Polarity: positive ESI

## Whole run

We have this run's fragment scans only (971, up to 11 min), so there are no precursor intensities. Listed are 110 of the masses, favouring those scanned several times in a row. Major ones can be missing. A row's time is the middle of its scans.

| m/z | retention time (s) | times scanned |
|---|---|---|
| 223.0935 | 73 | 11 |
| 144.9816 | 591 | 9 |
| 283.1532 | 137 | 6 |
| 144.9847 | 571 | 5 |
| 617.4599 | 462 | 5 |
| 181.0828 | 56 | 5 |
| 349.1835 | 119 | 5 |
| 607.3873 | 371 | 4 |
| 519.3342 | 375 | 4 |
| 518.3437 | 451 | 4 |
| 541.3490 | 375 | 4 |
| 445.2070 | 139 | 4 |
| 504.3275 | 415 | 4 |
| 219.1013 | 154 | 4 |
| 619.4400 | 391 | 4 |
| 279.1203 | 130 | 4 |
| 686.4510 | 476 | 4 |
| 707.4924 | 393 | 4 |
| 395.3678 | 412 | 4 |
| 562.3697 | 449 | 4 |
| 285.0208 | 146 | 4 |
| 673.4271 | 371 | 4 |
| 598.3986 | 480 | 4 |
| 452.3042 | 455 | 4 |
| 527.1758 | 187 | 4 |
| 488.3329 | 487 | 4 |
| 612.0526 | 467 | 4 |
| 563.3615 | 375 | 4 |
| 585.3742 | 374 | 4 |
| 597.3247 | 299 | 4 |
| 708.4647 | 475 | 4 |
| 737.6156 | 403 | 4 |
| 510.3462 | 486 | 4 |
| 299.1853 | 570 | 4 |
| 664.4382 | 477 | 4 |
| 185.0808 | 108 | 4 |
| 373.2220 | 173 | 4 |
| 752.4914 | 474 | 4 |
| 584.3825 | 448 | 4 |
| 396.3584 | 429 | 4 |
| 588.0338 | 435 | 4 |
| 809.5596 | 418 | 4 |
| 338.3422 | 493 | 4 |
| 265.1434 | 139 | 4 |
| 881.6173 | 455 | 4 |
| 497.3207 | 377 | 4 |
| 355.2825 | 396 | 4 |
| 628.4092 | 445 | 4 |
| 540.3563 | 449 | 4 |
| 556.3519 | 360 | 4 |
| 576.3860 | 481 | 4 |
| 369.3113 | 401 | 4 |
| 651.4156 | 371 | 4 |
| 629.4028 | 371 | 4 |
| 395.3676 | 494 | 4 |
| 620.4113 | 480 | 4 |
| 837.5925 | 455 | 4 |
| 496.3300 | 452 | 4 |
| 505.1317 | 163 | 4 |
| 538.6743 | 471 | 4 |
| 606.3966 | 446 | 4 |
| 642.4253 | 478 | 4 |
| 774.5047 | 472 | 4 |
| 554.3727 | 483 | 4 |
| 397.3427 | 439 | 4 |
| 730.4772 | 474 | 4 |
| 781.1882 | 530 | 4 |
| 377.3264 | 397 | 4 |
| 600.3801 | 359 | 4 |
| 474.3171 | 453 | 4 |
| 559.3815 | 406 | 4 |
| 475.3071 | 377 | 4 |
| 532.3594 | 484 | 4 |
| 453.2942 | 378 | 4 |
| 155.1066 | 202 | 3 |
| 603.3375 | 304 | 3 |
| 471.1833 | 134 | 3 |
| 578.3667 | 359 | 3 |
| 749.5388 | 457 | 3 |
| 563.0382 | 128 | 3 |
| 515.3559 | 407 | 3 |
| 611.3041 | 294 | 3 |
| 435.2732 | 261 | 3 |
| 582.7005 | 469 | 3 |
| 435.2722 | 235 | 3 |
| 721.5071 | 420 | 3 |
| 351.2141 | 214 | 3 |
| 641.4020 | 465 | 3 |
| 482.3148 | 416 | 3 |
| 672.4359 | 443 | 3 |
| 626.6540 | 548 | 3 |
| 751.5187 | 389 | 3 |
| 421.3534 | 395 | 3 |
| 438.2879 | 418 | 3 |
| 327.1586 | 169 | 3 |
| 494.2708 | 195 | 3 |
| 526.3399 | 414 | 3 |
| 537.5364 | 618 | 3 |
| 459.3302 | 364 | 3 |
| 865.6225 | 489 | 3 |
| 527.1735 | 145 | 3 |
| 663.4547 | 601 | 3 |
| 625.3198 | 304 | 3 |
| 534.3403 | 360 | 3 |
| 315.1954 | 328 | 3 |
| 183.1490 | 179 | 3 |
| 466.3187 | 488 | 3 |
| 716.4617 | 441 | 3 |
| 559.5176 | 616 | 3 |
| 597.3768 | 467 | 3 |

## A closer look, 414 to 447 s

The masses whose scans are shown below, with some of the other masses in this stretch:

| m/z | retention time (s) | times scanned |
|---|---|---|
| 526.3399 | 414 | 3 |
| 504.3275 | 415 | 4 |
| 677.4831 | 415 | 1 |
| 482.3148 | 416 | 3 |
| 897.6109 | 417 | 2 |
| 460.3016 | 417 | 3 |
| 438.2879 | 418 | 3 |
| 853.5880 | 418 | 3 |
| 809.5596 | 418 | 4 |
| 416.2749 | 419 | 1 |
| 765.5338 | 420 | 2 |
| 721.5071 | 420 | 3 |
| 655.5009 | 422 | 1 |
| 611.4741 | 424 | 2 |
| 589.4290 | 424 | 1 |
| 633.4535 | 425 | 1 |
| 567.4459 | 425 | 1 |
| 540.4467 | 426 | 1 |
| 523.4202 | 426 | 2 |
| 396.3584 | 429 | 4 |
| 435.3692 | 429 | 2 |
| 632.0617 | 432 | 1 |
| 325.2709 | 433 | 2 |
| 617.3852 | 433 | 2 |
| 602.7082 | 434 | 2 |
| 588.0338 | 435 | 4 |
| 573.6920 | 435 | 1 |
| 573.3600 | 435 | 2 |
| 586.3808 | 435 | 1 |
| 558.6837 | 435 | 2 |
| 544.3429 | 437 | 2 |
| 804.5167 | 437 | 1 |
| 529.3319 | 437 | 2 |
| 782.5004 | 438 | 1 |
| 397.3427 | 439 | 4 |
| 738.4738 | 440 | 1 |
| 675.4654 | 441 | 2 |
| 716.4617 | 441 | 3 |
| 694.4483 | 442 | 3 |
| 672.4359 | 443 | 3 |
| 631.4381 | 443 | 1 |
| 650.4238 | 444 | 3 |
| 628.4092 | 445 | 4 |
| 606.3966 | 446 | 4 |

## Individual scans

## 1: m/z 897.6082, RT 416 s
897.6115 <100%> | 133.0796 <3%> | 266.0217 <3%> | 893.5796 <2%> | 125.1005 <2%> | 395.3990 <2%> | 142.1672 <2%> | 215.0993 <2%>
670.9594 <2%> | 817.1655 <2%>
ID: Ion formula probably C44H90NaO16+. Another ion of the same compound would help confirm this.

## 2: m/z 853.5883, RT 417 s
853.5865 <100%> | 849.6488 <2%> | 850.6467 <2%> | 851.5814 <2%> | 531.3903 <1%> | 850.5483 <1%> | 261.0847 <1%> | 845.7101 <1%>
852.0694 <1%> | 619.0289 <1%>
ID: Ion formula probably C42H86NaO15+. Another ion of the same compound would help confirm this.

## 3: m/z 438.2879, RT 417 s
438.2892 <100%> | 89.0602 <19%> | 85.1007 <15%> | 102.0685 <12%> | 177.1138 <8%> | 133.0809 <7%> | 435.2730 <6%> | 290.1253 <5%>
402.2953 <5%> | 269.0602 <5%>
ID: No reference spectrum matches. No formula scored well. By mass alone: 89.0602 C4H9O2+, 85.1007 C6H13+. Often a marker: 89.0602 (polyethylene glycol unit); isomers are possible.

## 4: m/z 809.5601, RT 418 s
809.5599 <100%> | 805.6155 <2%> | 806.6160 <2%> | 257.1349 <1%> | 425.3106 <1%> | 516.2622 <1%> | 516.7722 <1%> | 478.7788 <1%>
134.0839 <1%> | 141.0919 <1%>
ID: Ion formula probably C40H82NaO14+. Another ion of the same compound would help confirm this.

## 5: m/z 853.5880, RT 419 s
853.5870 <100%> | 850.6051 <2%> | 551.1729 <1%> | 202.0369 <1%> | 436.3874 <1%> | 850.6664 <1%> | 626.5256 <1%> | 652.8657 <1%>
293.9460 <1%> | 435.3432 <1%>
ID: Ion formula probably C42H86NaO15+. Another ion of the same compound would help confirm this.

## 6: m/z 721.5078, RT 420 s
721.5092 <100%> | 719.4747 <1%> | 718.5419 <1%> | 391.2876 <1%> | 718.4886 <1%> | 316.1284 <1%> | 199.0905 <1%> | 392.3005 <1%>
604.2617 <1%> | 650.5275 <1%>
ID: Ion formula probably C36H74NaO12+. Another ion of the same compound would help confirm this.

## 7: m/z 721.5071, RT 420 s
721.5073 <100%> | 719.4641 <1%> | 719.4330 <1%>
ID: Ion formula probably C36H74NaO12+. Another ion of the same compound would help confirm this.

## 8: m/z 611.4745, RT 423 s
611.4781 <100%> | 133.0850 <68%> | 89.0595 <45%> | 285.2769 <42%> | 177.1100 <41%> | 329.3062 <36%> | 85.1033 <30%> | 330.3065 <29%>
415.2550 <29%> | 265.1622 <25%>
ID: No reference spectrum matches. No formula scored well. By mass alone: 89.0595 C4H9O2+. Often a marker: 89.0595 (polyethylene glycol unit); isomers are possible.

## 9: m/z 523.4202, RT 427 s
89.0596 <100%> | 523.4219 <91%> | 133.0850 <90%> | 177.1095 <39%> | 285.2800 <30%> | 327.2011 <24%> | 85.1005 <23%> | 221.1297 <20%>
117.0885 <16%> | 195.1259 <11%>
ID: Ion C28H59O8+, likely [M+H]+ of C28H58O8; structure open. A better scan would help confirm this. Confidence 0.76.
Ranked candidates for C28H58O8 [M+H]+: CCCCCCCCCCCCCCOCCOCCOCCOCCOCCOCCOCCO 0.35; CCCCCCCCOCCOCCOCCOCCOCCOCCOCCOCCCCCC 0.04; other 0.61
Fragment ions: 523.4219: precursor; 327.2011: C14H31O8+ (C14H28 lost); 85.1005: C6H13+

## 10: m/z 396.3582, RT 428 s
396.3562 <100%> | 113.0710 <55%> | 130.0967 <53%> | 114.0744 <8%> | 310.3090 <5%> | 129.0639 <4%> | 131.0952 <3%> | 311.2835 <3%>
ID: Ion formula probably C23H46N3O2+. A better scan would help confirm this. Confidence 0.79.
Fragment ions: 396.3562: precursor; 310.3090: C20H40NO+ (C3H6N2O lost); 130.0967: C5H12N3O+; 113.0710: C5H9N2O+

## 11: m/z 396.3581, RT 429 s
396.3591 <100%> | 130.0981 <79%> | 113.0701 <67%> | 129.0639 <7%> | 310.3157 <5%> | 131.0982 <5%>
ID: Ion formula probably C23H46N3O2+. A better scan would help confirm this. Confidence 0.79.
Fragment ions: 396.3591: precursor; 130.0981: C5H12N3O+; 113.0701: C5H9N2O+

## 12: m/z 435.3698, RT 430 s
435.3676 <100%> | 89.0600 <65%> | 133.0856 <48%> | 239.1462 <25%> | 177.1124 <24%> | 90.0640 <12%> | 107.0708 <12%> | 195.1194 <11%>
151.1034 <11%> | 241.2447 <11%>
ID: Ion C24H51O6+, likely [M+H]+ of C24H50O6; structure open. A better scan would help confirm this. Confidence 0.73.
Ranked candidates for C24H50O6 [M+H]+: CCCCCCCCCCCCCCOCCOCCOCCOCCOCCO 0.34; CCCCCCCCOCCOCCOCCOCCOCCOCCCCCC 0.17; CCCCCCCCCCOCCOCCOCCOCCOCCOCCCC 0.04; CCCCCCCOCCOCCOCCOCCOCCOCCCCCCC 0.04; other 0.41
Fragment ions: 435.3676: precursor; 107.0708: C4H11O3+

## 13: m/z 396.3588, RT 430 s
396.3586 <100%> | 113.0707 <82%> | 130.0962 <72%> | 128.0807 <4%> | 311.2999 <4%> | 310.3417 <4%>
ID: Ion formula probably C23H46N3O2+. Confidence 0.81.
Fragment ions: 396.3586: precursor; 128.0807: C5H10N3O+; 113.0707: C5H9N2O+

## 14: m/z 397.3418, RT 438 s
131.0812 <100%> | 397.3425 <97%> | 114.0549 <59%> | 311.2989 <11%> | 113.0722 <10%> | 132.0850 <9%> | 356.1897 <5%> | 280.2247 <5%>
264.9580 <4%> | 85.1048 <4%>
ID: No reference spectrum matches. Candidate ion formulas, none certain: C23H45N2O3+ 0.22. By mass alone: 131.0812 C5H11N2O2+, 114.0549 C5H8NO2+.

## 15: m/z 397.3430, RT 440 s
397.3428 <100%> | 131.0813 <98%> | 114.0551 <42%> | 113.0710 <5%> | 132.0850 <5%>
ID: Ion C23H45N2O3+, likely [M+H]+ of C23H44N2O3; structure open. Confidence 0.79.
Ranked candidates for C23H44N2O3 [M+H]+: CCCCCCCCCCCCCCCCCC(=O)NCCN1CCOC1=O (in silico) 0.16; other 0.84
Fragment ions: 397.3428: precursor; 131.0813: C5H11N2O2+; 114.0551: C5H8NO2+; 113.0710: C5H9N2O+

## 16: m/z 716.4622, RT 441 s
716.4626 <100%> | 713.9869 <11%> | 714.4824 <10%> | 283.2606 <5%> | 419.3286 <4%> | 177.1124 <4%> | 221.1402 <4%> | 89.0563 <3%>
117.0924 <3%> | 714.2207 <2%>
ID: Ion formula probably C34H70NO12S+. A better scan would help confirm this.

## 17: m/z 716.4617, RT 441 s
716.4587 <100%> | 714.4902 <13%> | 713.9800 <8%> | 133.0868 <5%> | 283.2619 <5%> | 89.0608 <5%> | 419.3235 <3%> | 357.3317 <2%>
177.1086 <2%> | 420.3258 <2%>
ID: Ion formula probably C34H70NO12S+.

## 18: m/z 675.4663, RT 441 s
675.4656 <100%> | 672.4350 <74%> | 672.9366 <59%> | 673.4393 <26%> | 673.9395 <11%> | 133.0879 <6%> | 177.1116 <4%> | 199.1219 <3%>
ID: Ion formula probably C34H68NaO11+. Much of the strong signal is not assigned to this ion.

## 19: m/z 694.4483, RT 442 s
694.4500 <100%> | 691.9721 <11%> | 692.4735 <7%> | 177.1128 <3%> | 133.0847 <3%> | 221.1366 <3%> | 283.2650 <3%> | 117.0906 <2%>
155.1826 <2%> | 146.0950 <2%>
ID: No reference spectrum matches. No formula scored well.

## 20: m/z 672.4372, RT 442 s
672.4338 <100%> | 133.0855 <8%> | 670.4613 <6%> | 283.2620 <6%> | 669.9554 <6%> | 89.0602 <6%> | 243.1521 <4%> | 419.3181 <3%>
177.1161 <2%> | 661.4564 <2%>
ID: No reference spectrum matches. No formula scored well. By mass alone: 133.0855 C6H13O3+, 89.0602 C4H9O2+. Often a marker: 133.0855 (polyethylene glycol unit), 89.0602 (polyethylene glycol unit); isomers are possible.

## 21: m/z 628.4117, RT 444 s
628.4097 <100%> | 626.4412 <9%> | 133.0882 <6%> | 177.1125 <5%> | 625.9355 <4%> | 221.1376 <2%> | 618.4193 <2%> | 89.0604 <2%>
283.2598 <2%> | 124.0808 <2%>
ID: Ion formula probably C30H62NO10S+. A better scan would help confirm this.

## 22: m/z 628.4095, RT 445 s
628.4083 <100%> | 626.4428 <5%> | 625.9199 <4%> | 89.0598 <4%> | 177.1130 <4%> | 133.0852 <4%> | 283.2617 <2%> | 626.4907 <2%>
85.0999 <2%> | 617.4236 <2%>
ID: Ion formula probably C30H62NO10S+. A better scan would help confirm this.

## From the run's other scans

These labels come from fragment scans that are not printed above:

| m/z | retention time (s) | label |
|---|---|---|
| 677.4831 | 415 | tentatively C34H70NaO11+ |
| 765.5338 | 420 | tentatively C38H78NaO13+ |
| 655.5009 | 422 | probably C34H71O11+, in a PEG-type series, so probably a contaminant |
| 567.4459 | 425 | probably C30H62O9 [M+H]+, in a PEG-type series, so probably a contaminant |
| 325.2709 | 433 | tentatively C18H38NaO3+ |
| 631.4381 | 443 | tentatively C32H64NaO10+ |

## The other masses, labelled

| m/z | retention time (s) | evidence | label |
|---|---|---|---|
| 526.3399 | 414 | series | probably a PEG-type polymer or detergent, one of a series with steps of C2H4O |
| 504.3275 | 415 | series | probably a PEG-type polymer or detergent, one of a series with steps of C2H4O |
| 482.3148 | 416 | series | probably a PEG-type polymer or detergent, one of a series with steps of C2H4O |
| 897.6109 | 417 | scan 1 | tentatively C44H90NaO16+ |
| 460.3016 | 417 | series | probably a PEG-type polymer or detergent, one of a series with steps of C2H4O |
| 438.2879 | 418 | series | probably a PEG-type polymer or detergent, one of a series with steps of C2H4O |
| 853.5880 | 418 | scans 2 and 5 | tentatively C42H86NaO15+ |
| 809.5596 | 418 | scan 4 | tentatively C40H82NaO14+ |
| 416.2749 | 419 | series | probably a PEG-type polymer or detergent, one of a series with steps of C2H4O |
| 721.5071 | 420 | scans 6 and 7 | tentatively C36H74NaO12+ |
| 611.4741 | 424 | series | probably a PEG-type polymer or detergent, one of a series with steps of C2H4O |
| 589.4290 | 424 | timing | probably [M+Na]+ of the molecule that gives 567.4459 (C30H62O9), in a PEG-type series, so probably a contaminant |
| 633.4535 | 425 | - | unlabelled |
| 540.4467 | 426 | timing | probably [M+NH4]+ of the molecule that gives 523.4202 (C28H58O8), in a PEG-type series, so probably a contaminant |
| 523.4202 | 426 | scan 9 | probably C28H58O8 [M+H]+, in a PEG-type series, so probably a contaminant |
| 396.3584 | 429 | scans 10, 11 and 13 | tentatively C23H46N3O2+ |
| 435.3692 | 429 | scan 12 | probably C24H50O6 [M+H]+, in a PEG-type series, so probably a contaminant |
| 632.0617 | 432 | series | probably a PEG-type polymer or detergent, one of a series with steps of C2H4O |
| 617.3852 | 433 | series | probably a PEG-type polymer or detergent, one of a series with steps of C2H4O |
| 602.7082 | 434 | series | probably a PEG-type polymer or detergent, one of a series with steps of C2H4O |
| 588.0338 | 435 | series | probably a PEG-type polymer or detergent, one of a series with steps of C2H4O |
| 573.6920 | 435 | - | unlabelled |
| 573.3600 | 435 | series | probably a PEG-type polymer or detergent, one of a series with steps of C2H4O |
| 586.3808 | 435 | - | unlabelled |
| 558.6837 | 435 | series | probably a PEG-type polymer or detergent, one of a series with steps of C2H4O |
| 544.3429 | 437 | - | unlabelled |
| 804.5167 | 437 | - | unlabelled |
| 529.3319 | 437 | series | probably a PEG-type polymer or detergent, one of a series with steps of C2H4O |
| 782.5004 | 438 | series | probably a PEG-type polymer or detergent, one of a series with steps of C2H4O |
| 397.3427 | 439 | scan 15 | probably C23H44N2O3 [M+H]+ |
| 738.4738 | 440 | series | probably a PEG-type polymer or detergent, one of a series with steps of C2H4O |
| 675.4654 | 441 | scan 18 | tentatively C34H68NaO11+ (the spectrum may be mixed) |
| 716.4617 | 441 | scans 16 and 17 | tentatively C34H70NO12S+, in a PEG-type series, so probably a contaminant |
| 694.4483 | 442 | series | probably a PEG-type polymer or detergent, one of a series with steps of C2H4O |
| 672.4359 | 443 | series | probably a PEG-type polymer or detergent, one of a series with steps of C2H4O |
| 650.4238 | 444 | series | probably a PEG-type polymer or detergent, one of a series with steps of C2H4O |
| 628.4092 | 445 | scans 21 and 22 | tentatively C30H62NO10S+, in a PEG-type series, so probably a contaminant |
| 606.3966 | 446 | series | probably a PEG-type polymer or detergent, one of a series with steps of C2H4O |

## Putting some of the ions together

- At 425 s, 2 masses probably come from one molecule, C30H62O9, in a PEG-type series, so probably a contaminant: 567.4459 [M+H]+ and 589.4290 [M+Na]+.
- At 426 s, 2 masses probably come from one molecule, C28H58O8, in a PEG-type series, so probably a contaminant: 523.4202 [M+H]+ and 540.4467 [M+NH4]+.